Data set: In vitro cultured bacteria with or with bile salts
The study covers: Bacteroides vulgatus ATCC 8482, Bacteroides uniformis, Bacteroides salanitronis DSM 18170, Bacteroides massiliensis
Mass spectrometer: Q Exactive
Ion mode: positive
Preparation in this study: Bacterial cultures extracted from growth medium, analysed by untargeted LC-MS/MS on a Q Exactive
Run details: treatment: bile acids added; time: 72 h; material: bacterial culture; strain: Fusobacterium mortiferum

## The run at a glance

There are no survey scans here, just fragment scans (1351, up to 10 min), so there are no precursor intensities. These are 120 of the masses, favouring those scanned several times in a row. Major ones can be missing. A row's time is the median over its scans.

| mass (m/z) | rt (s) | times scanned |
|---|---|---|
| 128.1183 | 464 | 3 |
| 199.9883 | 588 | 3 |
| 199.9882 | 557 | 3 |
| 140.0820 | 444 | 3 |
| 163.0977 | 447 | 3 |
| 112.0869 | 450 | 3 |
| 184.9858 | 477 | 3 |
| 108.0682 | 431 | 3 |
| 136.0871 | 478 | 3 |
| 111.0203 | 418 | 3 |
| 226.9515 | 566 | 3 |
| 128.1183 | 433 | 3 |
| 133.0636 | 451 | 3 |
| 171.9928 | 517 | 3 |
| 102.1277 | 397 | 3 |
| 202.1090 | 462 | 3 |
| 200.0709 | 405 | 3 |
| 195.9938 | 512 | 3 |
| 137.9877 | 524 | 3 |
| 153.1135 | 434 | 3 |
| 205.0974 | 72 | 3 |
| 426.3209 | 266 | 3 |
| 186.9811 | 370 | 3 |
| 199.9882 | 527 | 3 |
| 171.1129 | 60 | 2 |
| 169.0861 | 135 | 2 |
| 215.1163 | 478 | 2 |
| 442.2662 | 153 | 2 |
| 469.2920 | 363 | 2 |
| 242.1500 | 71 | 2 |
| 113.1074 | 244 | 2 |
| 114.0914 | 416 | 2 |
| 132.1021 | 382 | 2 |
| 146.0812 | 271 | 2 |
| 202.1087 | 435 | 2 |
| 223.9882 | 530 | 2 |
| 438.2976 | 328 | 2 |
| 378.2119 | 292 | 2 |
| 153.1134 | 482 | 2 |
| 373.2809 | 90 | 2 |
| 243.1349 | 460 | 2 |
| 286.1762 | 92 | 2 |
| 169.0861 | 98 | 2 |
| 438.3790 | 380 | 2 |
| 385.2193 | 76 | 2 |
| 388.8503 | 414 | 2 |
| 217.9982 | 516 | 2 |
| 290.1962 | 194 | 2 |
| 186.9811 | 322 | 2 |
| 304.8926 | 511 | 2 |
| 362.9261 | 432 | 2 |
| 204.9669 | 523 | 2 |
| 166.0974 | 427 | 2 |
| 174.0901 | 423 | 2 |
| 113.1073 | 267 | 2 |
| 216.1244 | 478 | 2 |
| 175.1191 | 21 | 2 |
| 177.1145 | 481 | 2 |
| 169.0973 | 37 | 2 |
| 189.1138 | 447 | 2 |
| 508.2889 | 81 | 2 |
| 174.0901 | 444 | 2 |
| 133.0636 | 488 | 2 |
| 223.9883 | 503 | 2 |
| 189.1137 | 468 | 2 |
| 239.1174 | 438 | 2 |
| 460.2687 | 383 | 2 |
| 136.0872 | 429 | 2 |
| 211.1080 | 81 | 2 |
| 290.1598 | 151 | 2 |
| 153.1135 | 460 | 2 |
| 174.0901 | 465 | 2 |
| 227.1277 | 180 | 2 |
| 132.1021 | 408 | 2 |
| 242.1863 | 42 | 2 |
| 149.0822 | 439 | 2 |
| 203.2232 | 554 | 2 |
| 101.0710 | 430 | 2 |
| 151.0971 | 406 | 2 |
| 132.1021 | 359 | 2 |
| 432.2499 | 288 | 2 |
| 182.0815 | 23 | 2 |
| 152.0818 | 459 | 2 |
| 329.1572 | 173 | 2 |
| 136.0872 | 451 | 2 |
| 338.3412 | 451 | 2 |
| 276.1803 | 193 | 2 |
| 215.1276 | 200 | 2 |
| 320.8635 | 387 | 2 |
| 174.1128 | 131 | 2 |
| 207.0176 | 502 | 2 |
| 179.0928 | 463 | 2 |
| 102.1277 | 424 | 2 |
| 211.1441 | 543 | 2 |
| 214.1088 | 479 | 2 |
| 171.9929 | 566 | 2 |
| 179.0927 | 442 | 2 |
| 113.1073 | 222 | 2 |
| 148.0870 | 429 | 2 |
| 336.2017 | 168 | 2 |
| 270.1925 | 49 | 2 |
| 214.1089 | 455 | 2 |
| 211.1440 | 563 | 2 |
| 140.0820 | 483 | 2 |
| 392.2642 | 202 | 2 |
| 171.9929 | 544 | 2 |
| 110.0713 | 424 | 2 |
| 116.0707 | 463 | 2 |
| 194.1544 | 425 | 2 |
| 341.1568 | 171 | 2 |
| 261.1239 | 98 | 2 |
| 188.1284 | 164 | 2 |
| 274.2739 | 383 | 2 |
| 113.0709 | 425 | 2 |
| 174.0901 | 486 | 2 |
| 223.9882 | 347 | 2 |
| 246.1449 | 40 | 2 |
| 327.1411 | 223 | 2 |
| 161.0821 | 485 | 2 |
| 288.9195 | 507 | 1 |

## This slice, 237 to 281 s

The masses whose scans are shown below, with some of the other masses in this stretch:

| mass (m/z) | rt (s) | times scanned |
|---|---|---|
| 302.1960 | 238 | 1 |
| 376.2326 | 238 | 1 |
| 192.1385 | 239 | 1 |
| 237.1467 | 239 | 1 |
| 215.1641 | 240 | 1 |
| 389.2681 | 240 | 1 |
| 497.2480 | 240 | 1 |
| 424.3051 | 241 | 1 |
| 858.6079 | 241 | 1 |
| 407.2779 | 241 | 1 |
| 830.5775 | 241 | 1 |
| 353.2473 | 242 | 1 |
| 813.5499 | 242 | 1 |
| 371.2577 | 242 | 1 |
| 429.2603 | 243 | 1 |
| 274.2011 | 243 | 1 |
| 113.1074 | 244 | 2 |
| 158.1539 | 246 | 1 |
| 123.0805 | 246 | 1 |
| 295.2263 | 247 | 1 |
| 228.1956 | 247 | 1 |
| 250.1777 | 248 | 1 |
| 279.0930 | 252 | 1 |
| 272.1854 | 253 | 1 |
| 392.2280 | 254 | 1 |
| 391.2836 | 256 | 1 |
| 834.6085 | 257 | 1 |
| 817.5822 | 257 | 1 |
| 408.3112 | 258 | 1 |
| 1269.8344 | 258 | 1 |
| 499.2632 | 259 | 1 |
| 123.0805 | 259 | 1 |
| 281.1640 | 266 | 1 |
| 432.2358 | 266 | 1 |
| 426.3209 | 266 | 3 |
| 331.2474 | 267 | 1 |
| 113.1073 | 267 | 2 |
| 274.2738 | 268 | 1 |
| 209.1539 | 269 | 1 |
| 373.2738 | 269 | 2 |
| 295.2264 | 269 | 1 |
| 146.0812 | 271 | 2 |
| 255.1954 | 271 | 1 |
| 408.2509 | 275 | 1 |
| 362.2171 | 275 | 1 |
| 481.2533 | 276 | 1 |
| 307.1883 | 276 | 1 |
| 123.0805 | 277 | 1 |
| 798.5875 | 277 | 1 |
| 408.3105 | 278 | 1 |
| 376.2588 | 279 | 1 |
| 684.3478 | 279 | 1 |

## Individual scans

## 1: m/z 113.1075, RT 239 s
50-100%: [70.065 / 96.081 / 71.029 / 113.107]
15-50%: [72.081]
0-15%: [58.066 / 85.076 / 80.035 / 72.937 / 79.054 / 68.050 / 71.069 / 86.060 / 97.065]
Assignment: Ion C6H13N2+, likely [M+H]+ of C6H12N2; structure open. Estimated probability 0.90.
Peak assignments: 113.107 C6H13N2+ (precursor) | 96.081 C6H10N+ | 85.076 C4H9N2+ | 72.081 C4H10N+ | 70.065 C4H8N+ | 68.050 C4H6N+ | 58.066 C3H8N+

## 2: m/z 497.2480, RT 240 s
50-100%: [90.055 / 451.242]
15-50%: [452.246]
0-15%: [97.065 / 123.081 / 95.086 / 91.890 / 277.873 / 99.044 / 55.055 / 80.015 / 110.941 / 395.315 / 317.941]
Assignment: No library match. No confident formula. Precursor loses CH2O2 to 451.242. By mass alone: 123.081 C8H11O+, 99.044 C5H7O2+, 97.065 C6H9O+, 95.086 C7H11+, 90.055 C3H8NO2+, 55.055 C4H7+.

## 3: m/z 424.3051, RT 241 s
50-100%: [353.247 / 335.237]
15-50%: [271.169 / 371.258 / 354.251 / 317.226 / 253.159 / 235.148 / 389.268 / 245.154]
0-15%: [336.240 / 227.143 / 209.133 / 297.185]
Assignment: Tentatively 7-Ketodeoxycholic acid, CC(CCC(=O)O)C1CCC2C3C(=O)CC4CC(O)CCC4(C)C3CC(O)C12C (C24H38O5, [M+NH4]+). Estimated probability 0.67. Likely class: Steroids and steroid derivatives.
Peak assignments: 389.268 C24H37O4+ | 371.258 C24H35O3+ | 353.247 C24H33O2+ | 335.237 C24H31O+ | 227.143 C16H19O+ | 209.133 C16H17+
Structure candidates for C24H38O5 [M+NH4]+, most likely first: 0.67 7-Ketodeoxycholic acid, CC(CCC(=O)O)C1CCC2C3C(=O)CC4CC(O)CCC4(C)C3CC(O)C12C | 0.33 other

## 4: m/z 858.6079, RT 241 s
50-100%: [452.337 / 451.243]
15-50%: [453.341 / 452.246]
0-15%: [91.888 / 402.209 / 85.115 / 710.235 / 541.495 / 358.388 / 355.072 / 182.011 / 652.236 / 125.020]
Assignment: Ion formula probably C50H84NO10+. This ion alone may not settle the call. Estimated probability 0.59.
Peak assignments: 452.337 C26H46NO5+ | 451.243 C35H31+

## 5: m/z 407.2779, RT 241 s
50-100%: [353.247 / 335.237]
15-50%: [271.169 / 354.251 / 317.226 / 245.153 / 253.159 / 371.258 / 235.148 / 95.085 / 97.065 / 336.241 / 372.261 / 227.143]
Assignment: Comes out with scan 3, and the two masses fit one molecule, C24H38O5, as [M+NH4]+ there and [M+H]+ here. That would make the ion C24H39O5+.
Peak assignments: 371.258 C24H35O3+ | 353.247 C24H33O2+ | 335.237 C24H31O+ | 317.226 C24H29+ | 245.153 C16H21O2+ | 97.065 C6H9O+ | 95.085 C7H11+
Structure candidates for C24H38O5 [M+H]+, most likely first: 0.22 7-Ketodeoxycholic acid, CC(CCC(=O)O)C1CCC2C3C(=O)CC4CC(O)CCC4(C)C3CC(O)C12C | 0.04 3-alpha-7-beta-12-keto, CC(CCC(=O)O)C1CCC2C3C(O)CC4CC(O)CCC4(C)C3CC(=O)C12C | 0.03 3alpha,12beta-Dihydroxy-11-oxo-5beta-cholan-24-oic Acid, CC(CCC(=O)O)C1CCC2C3CCC4CC(O)CCC4(C)C3C(=O)C(O)C12C | 0.71 other

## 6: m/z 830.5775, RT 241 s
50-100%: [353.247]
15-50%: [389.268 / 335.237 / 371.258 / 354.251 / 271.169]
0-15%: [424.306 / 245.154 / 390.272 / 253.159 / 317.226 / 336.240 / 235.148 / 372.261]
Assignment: Appears at about the same time as scan 3, and together they fit one molecule, C24H38O5, as [M+NH4]+ there and [2M+NH4]+ here. From this scan alone: [2M+NH4]+ of C24H38O5; probably 3-Dehydrocholic acid, CC(CCC(=O)O)C1CCC2C3C(O)CC4CC(=O)CCC4(C)C3CC(O)C12C or a near isomer. Estimated probability 0.81. Likely class: Steroids and steroid derivatives. This ion alone may not settle the call.
Peak assignments: 424.306 C24H42NO5+ | 389.268 C24H37O4+ | 371.258 C24H35O3+ | 353.247 C24H33O2+ | 335.237 C24H31O+ | 317.226 C24H29+ | 271.169 C18H23O2+ | 253.159 C18H21O+ | 245.154 C16H21O2+ | 235.148 C18H19+

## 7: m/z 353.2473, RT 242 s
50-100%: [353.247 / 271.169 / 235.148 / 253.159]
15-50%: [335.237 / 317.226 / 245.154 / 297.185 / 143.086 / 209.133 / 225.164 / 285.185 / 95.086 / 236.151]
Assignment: Ion formula C24H33O2+; adduct and structure open. Estimated probability 0.99. Likely class: Steroids and steroid derivatives.
Peak assignments: 353.247 C24H33O2+ (precursor) | 335.237 C24H31O+ | 317.226 C24H29+ | 297.185 C20H25O2+ | 285.185 C19H25O2+ | 271.169 C18H23O2+ | 253.159 C18H21O+ | 245.154 C16H21O2+ | 235.148 C18H19+ | 225.164 C17H21+ | 209.133 C16H17+ | 143.086 C11H11+ | 95.086 C7H11+

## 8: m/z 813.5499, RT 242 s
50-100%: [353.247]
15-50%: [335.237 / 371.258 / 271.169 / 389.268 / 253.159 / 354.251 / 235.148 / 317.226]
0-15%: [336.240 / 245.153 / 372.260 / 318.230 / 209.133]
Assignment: Elutes with scan 6, and together they fit one molecule, C24H38O5, as [2M+NH4]+ there and [2M+H]+ here. So this ion is probably C48H77O10+.
Peak assignments: 389.268 C24H37O4+ | 371.258 C24H35O3+ | 353.247 C24H33O2+ | 335.237 C24H31O+ | 317.226 C24H29+ | 271.169 C18H23O2+ | 253.159 C18H21O+ | 245.153 C16H21O2+ | 235.148 C18H19+ | 209.133 C16H17+

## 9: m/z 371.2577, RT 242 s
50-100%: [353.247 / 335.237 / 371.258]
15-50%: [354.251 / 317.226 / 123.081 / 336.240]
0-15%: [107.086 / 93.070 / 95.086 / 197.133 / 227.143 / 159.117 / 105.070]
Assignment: Appears at about the same time as scan 6, and together they fit one molecule, C24H38O5, as [2M+NH4]+ there and [M+H-2H2O]+ here. That would make the ion C24H35O3+.
Peak assignments: 371.258 C24H35O3+ (precursor) | 353.247 C24H33O2+ | 335.237 C24H31O+ | 317.226 C24H29+ | 227.143 C16H19O+ | 197.133 C15H17+ | 159.117 C12H15+ | 107.086 C8H11+ | 105.070 C8H9+ | 95.086 C7H11+ | 93.070 C7H9+

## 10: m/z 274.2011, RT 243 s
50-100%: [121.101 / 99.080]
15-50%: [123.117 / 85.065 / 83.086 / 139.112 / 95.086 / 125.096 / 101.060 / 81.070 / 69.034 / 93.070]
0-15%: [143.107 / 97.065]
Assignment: Ion formula C14H28NO4+; adduct and structure open. Estimated probability 0.98.
Peak assignments: 143.107 C8H15O2+ | 139.112 C9H15O+ | 125.096 C8H13O+ | 123.117 C9H15+ | 121.101 C9H13+ | 101.060 C5H9O2+ | 99.080 C6H11O+ | 97.065 C6H9O+ | 95.086 C7H11+ | 93.070 C7H9+ | 85.065 C5H9O+ | 83.086 C6H11+ | 81.070 C6H9+ | 69.034 C4H5O+

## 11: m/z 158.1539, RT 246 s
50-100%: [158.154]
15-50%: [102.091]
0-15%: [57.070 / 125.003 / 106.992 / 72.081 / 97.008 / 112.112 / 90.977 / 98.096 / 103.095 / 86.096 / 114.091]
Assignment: Ion formula C9H20NO+; adduct and structure open. Estimated probability 1.00.
Peak assignments: 158.154 C9H20NO+ (precursor) | 114.091 C6H12NO+ | 112.112 C7H14N+ | 102.091 C5H12NO+ | 98.096 C6H12N+ | 86.096 C5H12N+ | 72.081 C4H10N+ | 57.070 C4H9+

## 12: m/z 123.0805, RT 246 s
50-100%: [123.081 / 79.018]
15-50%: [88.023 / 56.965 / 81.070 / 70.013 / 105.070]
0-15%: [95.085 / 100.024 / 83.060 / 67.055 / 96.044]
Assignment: Ion C8H11O+, likely [M+H]+ of C8H10O; structure open. Estimated probability 0.98.
Peak assignments: 123.081 C8H11O+ (precursor) | 105.070 C8H9+ | 95.085 C7H11+ | 81.070 C6H9+ | 79.018 C5H3O+ | 67.055 C5H7+

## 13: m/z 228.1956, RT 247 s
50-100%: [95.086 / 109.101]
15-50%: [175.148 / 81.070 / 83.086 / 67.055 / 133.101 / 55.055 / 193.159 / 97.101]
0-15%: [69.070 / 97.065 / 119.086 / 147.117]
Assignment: Ion formula C13H26NO2+; adduct and structure open. Estimated probability 1.00. Likely class: Fatty Acyls.
Peak assignments: 193.159 C13H21O+ | 175.148 C13H19+ | 147.117 C11H15+ | 133.101 C10H13+ | 119.086 C9H11+ | 109.101 C8H13+ | 97.101 C7H13+ | 97.065 C6H9O+ | 95.086 C7H11+ | 83.086 C6H11+ | 81.070 C6H9+ | 69.070 C5H9+ | 67.055 C5H7+ | 55.055 C4H7+

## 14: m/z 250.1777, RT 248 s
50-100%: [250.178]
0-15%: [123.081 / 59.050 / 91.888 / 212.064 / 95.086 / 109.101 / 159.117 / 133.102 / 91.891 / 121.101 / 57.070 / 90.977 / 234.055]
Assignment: [M+Na]+ of C13H25NO2; a weak lead is 13-aminotridec-8-enoic acid, NCCCCC=CCCCCCCC(=O)O or something close to it. Estimated probability 0.62. Likely class: Fatty Acyls. This ion alone may not settle the call.
Peak assignments: 250.178 C13H25NNaO2+ (precursor) | 159.117 C12H15+ | 133.102 C10H13+ | 123.081 C8H11O+ | 121.101 C9H13+ | 109.101 C8H13+ | 95.086 C7H11+ | 59.050 C3H7O+ | 57.070 C4H9+

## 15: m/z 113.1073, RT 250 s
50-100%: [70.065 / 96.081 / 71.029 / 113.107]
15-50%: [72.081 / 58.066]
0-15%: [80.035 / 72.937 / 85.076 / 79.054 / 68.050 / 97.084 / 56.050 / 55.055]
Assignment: Ion formula C6H13N2+; adduct and structure open. Estimated probability 1.00.
Peak assignments: 113.107 C6H13N2+ (precursor) | 96.081 C6H10N+ | 85.076 C4H9N2+ | 72.081 C4H10N+ | 70.065 C4H8N+ | 68.050 C4H6N+ | 58.066 C3H8N+ | 56.050 C3H6N+ | 55.055 C4H7+

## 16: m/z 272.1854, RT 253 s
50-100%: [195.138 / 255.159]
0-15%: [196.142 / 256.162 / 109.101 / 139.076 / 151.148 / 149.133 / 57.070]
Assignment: Ion formula C14H26NO4+; adduct and structure open. Estimated probability 1.00.
Peak assignments: 255.159 C14H23O4+ | 195.138 C12H19O2+ | 151.148 C11H19+ | 149.133 C11H17+ | 139.076 C8H11O2+ | 109.101 C8H13+ | 57.070 C4H9+

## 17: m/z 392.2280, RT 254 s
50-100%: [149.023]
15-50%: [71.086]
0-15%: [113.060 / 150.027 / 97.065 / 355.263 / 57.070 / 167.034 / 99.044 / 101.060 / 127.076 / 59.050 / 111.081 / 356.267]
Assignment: Ion formula probably C18H34NO8+. Estimated probability 0.76.
Peak assignments: 167.034 C8H7O4+ | 149.023 C8H5O3+ | 127.076 C7H11O2+ | 113.060 C6H9O2+ | 111.081 C7H11O+ | 101.060 C5H9O2+ | 99.044 C5H7O2+ | 97.065 C6H9O+ | 71.086 C5H11+ | 59.050 C3H7O+ | 57.070 C4H9+

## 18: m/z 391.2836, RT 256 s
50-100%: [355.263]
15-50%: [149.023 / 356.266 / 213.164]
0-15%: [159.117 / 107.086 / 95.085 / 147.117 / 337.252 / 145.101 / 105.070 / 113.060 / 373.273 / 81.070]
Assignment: Ion formula C24H39O4+; adduct and structure open. Estimated probability 1.00. Likely class: Steroids and steroid derivatives.
Peak assignments: 373.273 C24H37O3+ | 355.263 C24H35O2+ | 337.252 C24H33O+ | 213.164 C16H21+ | 159.117 C12H15+ | 149.023 C8H5O3+ | 147.117 C11H15+ | 145.101 C11H13+ | 113.060 C6H9O2+ | 107.086 C8H11+ | 105.070 C8H9+ | 95.085 C7H11+ | 81.070 C6H9+

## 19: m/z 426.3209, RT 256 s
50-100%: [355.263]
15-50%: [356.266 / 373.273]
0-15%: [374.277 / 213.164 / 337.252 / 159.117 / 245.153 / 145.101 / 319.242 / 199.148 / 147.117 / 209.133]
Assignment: [M+NH4]+, C24H40O5, CC(CCC(=O)O)C1CCC2C3C(O)CC4CC(O)CCC4(C)C3CC(O)C12C, cholic acid [level 2]. Belongs to Lipids and lipid-like molecules / Steroids and steroid derivatives.
Peak assignments: 373.273 C24H37O3+ | 355.263 C24H35O2+ | 337.252 C24H33O+ | 213.164 C16H21+ | 209.133 C16H17+ | 199.148 C15H19+ | 159.117 C12H15+ | 147.117 C11H15+ | 145.101 C11H13+

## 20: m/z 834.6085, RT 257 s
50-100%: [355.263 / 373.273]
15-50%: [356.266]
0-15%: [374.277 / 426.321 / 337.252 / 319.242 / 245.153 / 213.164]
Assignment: Ion formula C48H84NO10+; adduct and structure open. Estimated probability 0.95.
Peak assignments: 426.321 C24H44NO5+ | 373.273 C24H37O3+ | 355.263 C24H35O2+ | 337.252 C24H33O+ | 319.242 C24H31+ | 245.153 C16H21O2+ | 213.164 C16H21+

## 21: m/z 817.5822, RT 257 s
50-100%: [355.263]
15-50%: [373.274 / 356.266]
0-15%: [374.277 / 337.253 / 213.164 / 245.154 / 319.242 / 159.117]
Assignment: Ion formula C48H81O10+; adduct and structure open. Estimated probability 1.00. Likely class: Steroids and steroid derivatives.
Peak assignments: 373.274 C24H37O3+ | 355.263 C24H35O2+ | 337.253 C24H33O+ | 319.242 C24H31+ | 245.154 C16H21O2+ | 213.164 C16H21+ | 159.117 C12H15+

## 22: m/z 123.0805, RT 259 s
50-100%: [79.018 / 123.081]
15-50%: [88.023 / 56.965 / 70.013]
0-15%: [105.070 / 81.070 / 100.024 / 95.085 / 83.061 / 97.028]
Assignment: Ion C8H11O+, likely [M+H]+ of C8H10O; structure open. Estimated probability 0.99.
Peak assignments: 123.081 C8H11O+ (precursor) | 105.070 C8H9+ | 95.085 C7H11+ | 81.070 C6H9+ | 79.018 C5H3O+

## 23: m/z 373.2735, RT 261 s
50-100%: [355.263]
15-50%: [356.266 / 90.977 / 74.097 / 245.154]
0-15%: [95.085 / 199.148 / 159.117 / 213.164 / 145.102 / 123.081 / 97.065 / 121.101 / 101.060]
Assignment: Elutes with scan 19, and together they fit one molecule, C24H40O5, as [M+NH4]+ there and [M+H-2H2O]+ here. The ion is then C24H37O3+.
Peak assignments: 355.263 C24H35O2+ | 245.154 C16H21O2+ | 213.164 C16H21+ | 199.148 C15H19+ | 159.117 C12H15+ | 145.102 C11H13+ | 123.081 C8H11O+ | 121.101 C9H13+ | 101.060 C5H9O2+ | 97.065 C6H9O+ | 95.085 C7H11+

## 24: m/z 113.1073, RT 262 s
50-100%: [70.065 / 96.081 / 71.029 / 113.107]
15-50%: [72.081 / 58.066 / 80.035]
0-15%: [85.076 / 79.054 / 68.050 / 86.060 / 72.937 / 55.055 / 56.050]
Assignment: Ion formula C6H13N2+; adduct and structure open. Estimated probability 1.00.
Peak assignments: 113.107 C6H13N2+ (precursor) | 96.081 C6H10N+ | 85.076 C4H9N2+ | 72.081 C4H10N+ | 70.065 C4H8N+ | 68.050 C4H6N+ | 58.066 C3H8N+ | 56.050 C3H6N+ | 55.055 C4H7+

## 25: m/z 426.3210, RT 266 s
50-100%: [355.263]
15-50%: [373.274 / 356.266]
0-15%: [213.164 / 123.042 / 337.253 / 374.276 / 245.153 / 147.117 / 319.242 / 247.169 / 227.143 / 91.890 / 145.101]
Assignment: [M+NH4]+ of C24H40O5. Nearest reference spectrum cholic acid, CC(CCC(=O)O)C1CCC2C3C(O)CC4CC(O)CCC4(C)C3CC(O)C12C; the fit is partial, so an isomer is as likely. Compound class: Steroids and steroid derivatives.
Peak assignments: 373.274 C24H37O3+ | 355.263 C24H35O2+ | 337.253 C24H33O+ | 227.143 C16H19O+ | 213.164 C16H21+ | 147.117 C11H15+ | 145.101 C11H13+

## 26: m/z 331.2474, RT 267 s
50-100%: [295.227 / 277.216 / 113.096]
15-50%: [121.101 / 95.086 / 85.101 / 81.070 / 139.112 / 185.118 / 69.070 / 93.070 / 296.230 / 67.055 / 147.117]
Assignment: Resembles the [M+H]+ spectrum of FA 18:1;O2 (m/z 315.2530); the precursor differs by +O. Ion C18H35O5+, neutral C18H34O5. The scaffold is a hypothesis.
Peak assignments: 295.227 C18H31O3+ | 277.216 C18H29O2+ | 147.117 C11H15+ | 139.112 C9H15O+ | 121.101 C9H13+ | 113.096 C7H13O+ | 95.086 C7H11+ | 93.070 C7H9+ | 85.101 C6H13+ | 81.070 C6H9+ | 69.070 C5H9+ | 67.055 C5H7+

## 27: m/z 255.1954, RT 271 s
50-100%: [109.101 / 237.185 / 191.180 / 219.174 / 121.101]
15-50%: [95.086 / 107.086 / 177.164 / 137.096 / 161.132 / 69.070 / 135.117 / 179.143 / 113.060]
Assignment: Ion formula C15H27O3+; adduct and structure open. Estimated probability 1.00.
Peak assignments: 237.185 C15H25O2+ | 219.174 C15H23O+ | 191.180 C14H23+ | 179.143 C12H19O+ | 177.164 C13H21+ | 161.132 C12H17+ | 137.096 C9H13O+ | 135.117 C10H15+ | 121.101 C9H13+ | 113.060 C6H9O2+ | 109.101 C8H13+ | 107.086 C8H11+ | 95.086 C7H11+ | 69.070 C5H9+

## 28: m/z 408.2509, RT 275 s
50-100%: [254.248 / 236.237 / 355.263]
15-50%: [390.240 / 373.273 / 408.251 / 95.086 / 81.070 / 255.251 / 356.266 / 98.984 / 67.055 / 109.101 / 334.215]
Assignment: Ion formula C19H39NO6P+; adduct and structure open. Estimated probability 0.91.
Peak assignments: 408.251 C19H39NO6P+ (precursor) | 390.240 C19H37NO5P+ | 334.215 C16H33NO4P+ | 254.248 C16H32NO+ | 236.237 C16H30N+ | 109.101 C8H13+ | 98.984 H4O4P+ | 95.086 C7H11+ | 81.070 C6H9+ | 67.055 C5H7+

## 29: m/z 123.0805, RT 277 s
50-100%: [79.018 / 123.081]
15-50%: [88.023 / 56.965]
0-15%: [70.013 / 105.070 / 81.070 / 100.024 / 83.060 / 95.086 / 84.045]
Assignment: Ion formula C8H11O+; adduct and structure open. May be an in-source fragment. Estimated probability 1.00.
Peak assignments: 123.081 C8H11O+ (precursor) | 105.070 C8H9+ | 95.086 C7H11+ | 81.070 C6H9+ | 79.018 C5H3O+

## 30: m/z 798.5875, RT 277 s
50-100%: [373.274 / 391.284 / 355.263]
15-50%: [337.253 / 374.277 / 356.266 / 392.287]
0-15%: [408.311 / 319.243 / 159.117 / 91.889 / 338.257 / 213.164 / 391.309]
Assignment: [2M+NH4]+ of C24H38O4; a weak lead is 7alpha-hydroxy-3-oxo-5beta-cholan-24-oate, CC(CCC(=O)O)C1CCC2C3C(O)CC4CC(=O)CCC4(C)C3CCC12C or something close to it. Estimated probability 0.60. Likely class: Steroids and steroid derivatives. This ion alone may not settle the call.
Peak assignments: 408.311 C24H42NO4+ | 391.284 C24H39O4+ | 373.274 C24H37O3+ | 355.263 C24H35O2+ | 337.253 C24H33O+ | 319.243 C24H31+ | 213.164 C16H21+ | 159.117 C12H15+

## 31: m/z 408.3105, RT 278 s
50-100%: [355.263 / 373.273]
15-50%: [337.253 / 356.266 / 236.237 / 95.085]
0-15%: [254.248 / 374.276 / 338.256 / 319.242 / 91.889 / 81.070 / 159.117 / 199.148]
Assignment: Appears at about the same time as scan 30, and together they fit one molecule, C24H38O4, as [2M+NH4]+ there and [M+NH4]+ here. The ion is then C24H42NO4+.
Peak assignments: 373.273 C24H37O3+ | 355.263 C24H35O2+ | 337.253 C24H33O+ | 319.242 C24H31+ | 254.248 C16H32NO+ | 236.237 C16H30N+ | 199.148 C15H19+ | 159.117 C12H15+ | 95.085 C7H11+ | 81.070 C6H9+

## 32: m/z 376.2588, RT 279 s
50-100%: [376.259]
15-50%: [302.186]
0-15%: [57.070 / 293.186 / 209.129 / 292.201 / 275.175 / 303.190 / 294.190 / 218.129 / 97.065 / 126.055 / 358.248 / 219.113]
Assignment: [M+H]+ of C21H33N3O3, probably CC(C)(C)C(=O)Nc1cc(NC(=O)C(C)(C)C)cc(NC(=O)C(C)(C)C)c1. Estimated probability 0.71.
Peak assignments: 376.259 C21H34N3O3+ (precursor) | 358.248 C21H32N3O2+ | 302.186 C17H24N3O2+ | 293.186 C16H25N2O3+ | 292.201 C16H26N3O2+ (*Nc1cc(NC(=O)C(C)(C)C)cc(NC(=O)C(C)(C)C)c1) | 275.175 C16H23N2O2+ (*c1cc(NC(=O)C(C)(C)C)cc(NC(=O)C(C)(C)C)c1) | 219.113 C12H15N2O2+ | 218.129 C12H16N3O+ | 209.129 C11H17N2O2+ | 126.055 C6H8NO2+ | 97.065 C6H9O+ | 57.070 C4H9+ (*C(C)(C)C)
Structure candidates for C21H33N3O3 [M+H]+, most likely first: 0.71 CC(C)(C)C(=O)Nc1cc(NC(=O)C(C)(C)C)cc(NC(=O)C(C)(C)C)c1 | 0.29 other

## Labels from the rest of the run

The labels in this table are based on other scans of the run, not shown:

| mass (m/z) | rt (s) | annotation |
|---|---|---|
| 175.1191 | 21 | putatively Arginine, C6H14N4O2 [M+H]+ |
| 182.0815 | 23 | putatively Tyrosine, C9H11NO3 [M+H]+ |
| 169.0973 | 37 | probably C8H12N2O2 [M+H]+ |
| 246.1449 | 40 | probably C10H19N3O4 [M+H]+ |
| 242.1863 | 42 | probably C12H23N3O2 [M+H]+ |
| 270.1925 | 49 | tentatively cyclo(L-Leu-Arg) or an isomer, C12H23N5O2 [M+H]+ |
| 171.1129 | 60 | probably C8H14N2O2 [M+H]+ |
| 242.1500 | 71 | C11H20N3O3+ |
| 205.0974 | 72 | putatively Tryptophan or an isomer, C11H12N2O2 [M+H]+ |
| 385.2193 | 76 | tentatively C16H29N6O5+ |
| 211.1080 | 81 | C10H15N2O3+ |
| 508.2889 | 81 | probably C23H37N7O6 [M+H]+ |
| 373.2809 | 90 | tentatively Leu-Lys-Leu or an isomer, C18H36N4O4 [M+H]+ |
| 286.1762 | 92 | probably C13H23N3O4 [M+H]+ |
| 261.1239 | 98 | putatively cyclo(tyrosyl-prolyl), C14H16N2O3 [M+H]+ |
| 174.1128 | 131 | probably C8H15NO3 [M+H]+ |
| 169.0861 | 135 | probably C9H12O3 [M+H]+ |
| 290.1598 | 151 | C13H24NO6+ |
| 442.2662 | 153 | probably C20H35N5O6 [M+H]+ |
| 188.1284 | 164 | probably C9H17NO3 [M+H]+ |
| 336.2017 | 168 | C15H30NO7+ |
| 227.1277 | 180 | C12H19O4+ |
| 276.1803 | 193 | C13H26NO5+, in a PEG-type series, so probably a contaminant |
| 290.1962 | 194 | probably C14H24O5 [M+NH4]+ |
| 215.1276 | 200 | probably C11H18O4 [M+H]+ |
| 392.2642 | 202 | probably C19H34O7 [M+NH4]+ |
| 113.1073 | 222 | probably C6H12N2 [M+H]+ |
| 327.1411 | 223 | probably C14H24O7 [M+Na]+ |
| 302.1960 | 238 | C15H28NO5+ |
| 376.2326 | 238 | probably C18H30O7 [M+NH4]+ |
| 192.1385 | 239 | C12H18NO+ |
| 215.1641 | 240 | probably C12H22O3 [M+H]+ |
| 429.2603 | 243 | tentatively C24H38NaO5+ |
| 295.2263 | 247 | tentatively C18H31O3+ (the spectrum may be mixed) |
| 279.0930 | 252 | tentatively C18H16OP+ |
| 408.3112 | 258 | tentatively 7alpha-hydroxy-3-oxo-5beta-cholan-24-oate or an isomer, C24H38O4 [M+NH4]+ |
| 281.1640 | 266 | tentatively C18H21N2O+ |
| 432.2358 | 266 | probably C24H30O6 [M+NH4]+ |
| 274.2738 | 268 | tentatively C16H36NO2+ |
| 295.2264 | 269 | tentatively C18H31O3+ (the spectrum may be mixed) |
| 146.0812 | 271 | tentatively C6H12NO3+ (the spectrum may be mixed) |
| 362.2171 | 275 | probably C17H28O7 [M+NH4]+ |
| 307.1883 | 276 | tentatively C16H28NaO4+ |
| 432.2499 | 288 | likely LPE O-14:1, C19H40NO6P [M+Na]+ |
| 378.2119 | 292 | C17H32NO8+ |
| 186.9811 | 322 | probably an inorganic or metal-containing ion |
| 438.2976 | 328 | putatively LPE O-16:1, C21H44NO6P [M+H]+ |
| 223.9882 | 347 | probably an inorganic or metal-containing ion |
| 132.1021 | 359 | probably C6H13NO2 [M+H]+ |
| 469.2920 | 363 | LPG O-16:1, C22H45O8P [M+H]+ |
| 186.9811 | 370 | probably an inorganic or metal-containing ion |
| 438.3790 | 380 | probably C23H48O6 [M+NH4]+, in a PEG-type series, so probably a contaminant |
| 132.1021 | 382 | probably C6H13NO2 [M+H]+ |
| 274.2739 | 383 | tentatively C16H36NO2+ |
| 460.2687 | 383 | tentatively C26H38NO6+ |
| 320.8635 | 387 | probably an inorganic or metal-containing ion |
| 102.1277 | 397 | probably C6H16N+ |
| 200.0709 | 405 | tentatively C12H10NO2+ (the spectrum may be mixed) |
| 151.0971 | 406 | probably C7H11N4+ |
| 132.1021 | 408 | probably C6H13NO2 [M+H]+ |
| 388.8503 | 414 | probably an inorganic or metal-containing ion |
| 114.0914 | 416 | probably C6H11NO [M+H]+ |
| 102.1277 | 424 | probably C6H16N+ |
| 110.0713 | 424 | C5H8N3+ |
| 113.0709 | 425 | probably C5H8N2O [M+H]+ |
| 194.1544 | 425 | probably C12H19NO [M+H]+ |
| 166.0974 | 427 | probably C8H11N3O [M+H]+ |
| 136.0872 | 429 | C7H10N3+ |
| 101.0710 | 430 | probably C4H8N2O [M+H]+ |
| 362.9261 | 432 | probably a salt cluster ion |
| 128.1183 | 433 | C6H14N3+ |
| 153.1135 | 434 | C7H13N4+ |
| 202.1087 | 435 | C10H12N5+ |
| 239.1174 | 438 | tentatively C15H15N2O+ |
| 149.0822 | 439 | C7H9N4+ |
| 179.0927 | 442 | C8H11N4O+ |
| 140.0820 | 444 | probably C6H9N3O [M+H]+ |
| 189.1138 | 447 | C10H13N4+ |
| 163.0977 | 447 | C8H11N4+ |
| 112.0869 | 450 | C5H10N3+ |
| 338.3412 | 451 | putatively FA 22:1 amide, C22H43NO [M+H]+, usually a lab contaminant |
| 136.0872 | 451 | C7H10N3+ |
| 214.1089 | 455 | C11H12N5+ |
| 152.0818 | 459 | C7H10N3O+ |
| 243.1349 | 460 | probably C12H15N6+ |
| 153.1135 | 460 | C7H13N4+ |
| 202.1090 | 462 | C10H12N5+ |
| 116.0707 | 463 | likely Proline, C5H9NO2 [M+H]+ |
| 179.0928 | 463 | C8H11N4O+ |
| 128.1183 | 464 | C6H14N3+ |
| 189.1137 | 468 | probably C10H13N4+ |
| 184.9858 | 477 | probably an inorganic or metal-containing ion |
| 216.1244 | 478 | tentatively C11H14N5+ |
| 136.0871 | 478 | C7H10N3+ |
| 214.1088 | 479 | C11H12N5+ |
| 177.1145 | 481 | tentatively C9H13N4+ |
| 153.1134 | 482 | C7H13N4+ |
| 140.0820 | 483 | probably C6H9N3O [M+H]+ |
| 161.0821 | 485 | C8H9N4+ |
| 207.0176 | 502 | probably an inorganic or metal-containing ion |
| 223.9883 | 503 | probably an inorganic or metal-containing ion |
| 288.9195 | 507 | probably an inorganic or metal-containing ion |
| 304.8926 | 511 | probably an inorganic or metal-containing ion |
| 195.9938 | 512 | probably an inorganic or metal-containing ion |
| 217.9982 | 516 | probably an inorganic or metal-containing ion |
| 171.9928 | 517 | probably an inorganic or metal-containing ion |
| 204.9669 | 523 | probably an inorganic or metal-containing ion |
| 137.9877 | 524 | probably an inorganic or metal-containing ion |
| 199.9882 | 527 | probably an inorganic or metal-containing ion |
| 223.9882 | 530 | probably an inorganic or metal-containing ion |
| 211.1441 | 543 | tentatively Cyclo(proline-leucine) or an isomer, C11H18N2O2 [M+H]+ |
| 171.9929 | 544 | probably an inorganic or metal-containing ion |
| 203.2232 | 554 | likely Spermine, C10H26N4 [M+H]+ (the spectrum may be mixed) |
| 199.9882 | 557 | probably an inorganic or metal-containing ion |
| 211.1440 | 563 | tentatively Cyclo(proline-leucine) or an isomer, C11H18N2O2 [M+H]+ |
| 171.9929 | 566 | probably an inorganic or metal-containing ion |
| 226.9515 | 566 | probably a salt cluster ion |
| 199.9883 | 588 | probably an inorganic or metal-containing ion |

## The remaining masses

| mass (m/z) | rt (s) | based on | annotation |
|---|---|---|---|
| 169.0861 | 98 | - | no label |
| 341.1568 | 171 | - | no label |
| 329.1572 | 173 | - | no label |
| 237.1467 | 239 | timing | probably [M+Na]+ of the molecule that gives 215.1641 (C12H22O3) |
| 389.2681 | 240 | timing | probably [M+H-H2O]+ of the molecule that gives 830.5775 (likely 3-Dehydrocholic acid or an isomer) |
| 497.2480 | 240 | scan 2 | no label |
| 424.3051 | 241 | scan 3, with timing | tentatively 7-Ketodeoxycholic acid, C24H38O5 [M+NH4]+, though it may just be [M+NH4]+ of the molecule that gives 830.5775 (likely 3-Dehydrocholic acid or an isomer) |
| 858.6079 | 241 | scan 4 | tentatively C50H84NO10+ |
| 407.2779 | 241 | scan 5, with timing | probably [M+H]+ of the molecule that gives 830.5775 (likely 3-Dehydrocholic acid or an isomer) |
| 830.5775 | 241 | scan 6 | likely 3-Dehydrocholic acid or an isomer, C24H38O5 [2M+NH4]+ |
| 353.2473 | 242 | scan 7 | C24H33O2+ |
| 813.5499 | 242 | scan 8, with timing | probably [2M+H]+ of the molecule that gives 830.5775 (likely 3-Dehydrocholic acid or an isomer) |
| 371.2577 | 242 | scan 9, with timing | probably [M+H-2H2O]+ of the molecule that gives 830.5775 (likely 3-Dehydrocholic acid or an isomer) |
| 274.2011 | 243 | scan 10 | C14H28NO4+ |
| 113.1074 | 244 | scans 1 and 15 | probably C6H12N2 [M+H]+ |
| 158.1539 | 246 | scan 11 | C9H20NO+ |
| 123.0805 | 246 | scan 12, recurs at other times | probably C8H10O [M+H]+ (perhaps background, or a peak's tail) |
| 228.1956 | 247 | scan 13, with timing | probably [M+H]+ of the molecule that gives 250.1777 (tentatively 13-aminotridec-8-enoic acid or an isomer) |
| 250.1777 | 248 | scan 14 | tentatively 13-aminotridec-8-enoic acid or an isomer, C13H25NO2 [M+Na]+ |
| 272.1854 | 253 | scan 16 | C14H26NO4+ |
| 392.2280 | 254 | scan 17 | tentatively C18H34NO8+ |
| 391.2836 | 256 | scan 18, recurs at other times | C24H39O4+ (perhaps background, or a peak's tail) |
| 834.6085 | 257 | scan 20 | C48H84NO10+ |
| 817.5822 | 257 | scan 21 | C48H81O10+ |
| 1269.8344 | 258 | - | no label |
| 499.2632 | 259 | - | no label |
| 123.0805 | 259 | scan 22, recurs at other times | probably C8H10O [M+H]+ (perhaps background, or a peak's tail) |
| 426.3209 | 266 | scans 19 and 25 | putatively cholic acid, C24H40O5 [M+NH4]+ |
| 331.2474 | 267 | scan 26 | probably C18H34O5 [M+H]+ |
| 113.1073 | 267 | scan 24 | C6H13N2+ |
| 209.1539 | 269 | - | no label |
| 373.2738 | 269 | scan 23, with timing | probably [M+H-2H2O]+ of the molecule that gives 426.3209 (putatively cholic acid) |
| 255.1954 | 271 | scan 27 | C15H27O3+ |
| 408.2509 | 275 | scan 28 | C19H39NO6P+ |
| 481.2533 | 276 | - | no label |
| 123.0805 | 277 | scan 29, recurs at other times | C8H11O+ (perhaps background, or a peak's tail) |
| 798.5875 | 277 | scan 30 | tentatively 7alpha-hydroxy-3-oxo-5beta-cholan-24-oate or an isomer, C24H38O4 [2M+NH4]+ |
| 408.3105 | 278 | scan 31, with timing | probably [M+NH4]+ of the molecule that gives 798.5875 (tentatively 7alpha-hydroxy-3-oxo-5beta-cholan-24-oate or an isomer) |
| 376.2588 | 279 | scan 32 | likely CC(C)(C)C(=O)Nc1cc(NC(=O)C(C)(C)C)cc(NC(=O)C(C)(C)C)c1, C21H33N3O3 [M+H]+, usually a lab contaminant |
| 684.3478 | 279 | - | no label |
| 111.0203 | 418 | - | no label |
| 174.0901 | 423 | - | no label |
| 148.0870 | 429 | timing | probably [M+H-H2O]+ of the molecule that gives 166.0974 (C8H11N3O) |
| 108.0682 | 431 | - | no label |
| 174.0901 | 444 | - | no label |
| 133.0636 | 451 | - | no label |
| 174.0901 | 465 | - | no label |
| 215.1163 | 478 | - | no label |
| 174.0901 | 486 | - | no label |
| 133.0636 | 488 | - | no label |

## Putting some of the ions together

- At 240 s, 2 masses probably come from one molecule, C12H22O3: 215.1641 [M+H]+ and 237.1467 [M+Na]+.
- At 241 s, 5 masses probably come from one molecule, likely 3-Dehydrocholic acid or an isomer (C24H38O5): 830.5775 [2M+NH4]+, 407.2779 [M+H]+, 389.2681 [M+H-H2O]+, 371.2577 [M+H-2H2O]+ and 813.5499 [2M+H]+.
- At 248 s, 2 masses probably come from one molecule, tentatively 13-aminotridec-8-enoic acid or an isomer (C13H25NO2): 250.1777 [M+Na]+ and 228.1956 [M+H]+.
- At 266 s, 2 masses probably come from one molecule, putatively cholic acid (C24H40O5): 426.3209 [M+NH4]+ and 373.2738 [M+H-2H2O]+.
- At 277 s, 2 masses probably come from one molecule, tentatively 7alpha-hydroxy-3-oxo-5beta-cholan-24-oate or an isomer (C24H38O4): 798.5875 [2M+NH4]+ and 408.3105 [M+NH4]+.
- At 427 s, 2 masses probably come from one molecule, C8H11N3O: 166.0974 [M+H]+ and 148.0870 [M+H-H2O]+.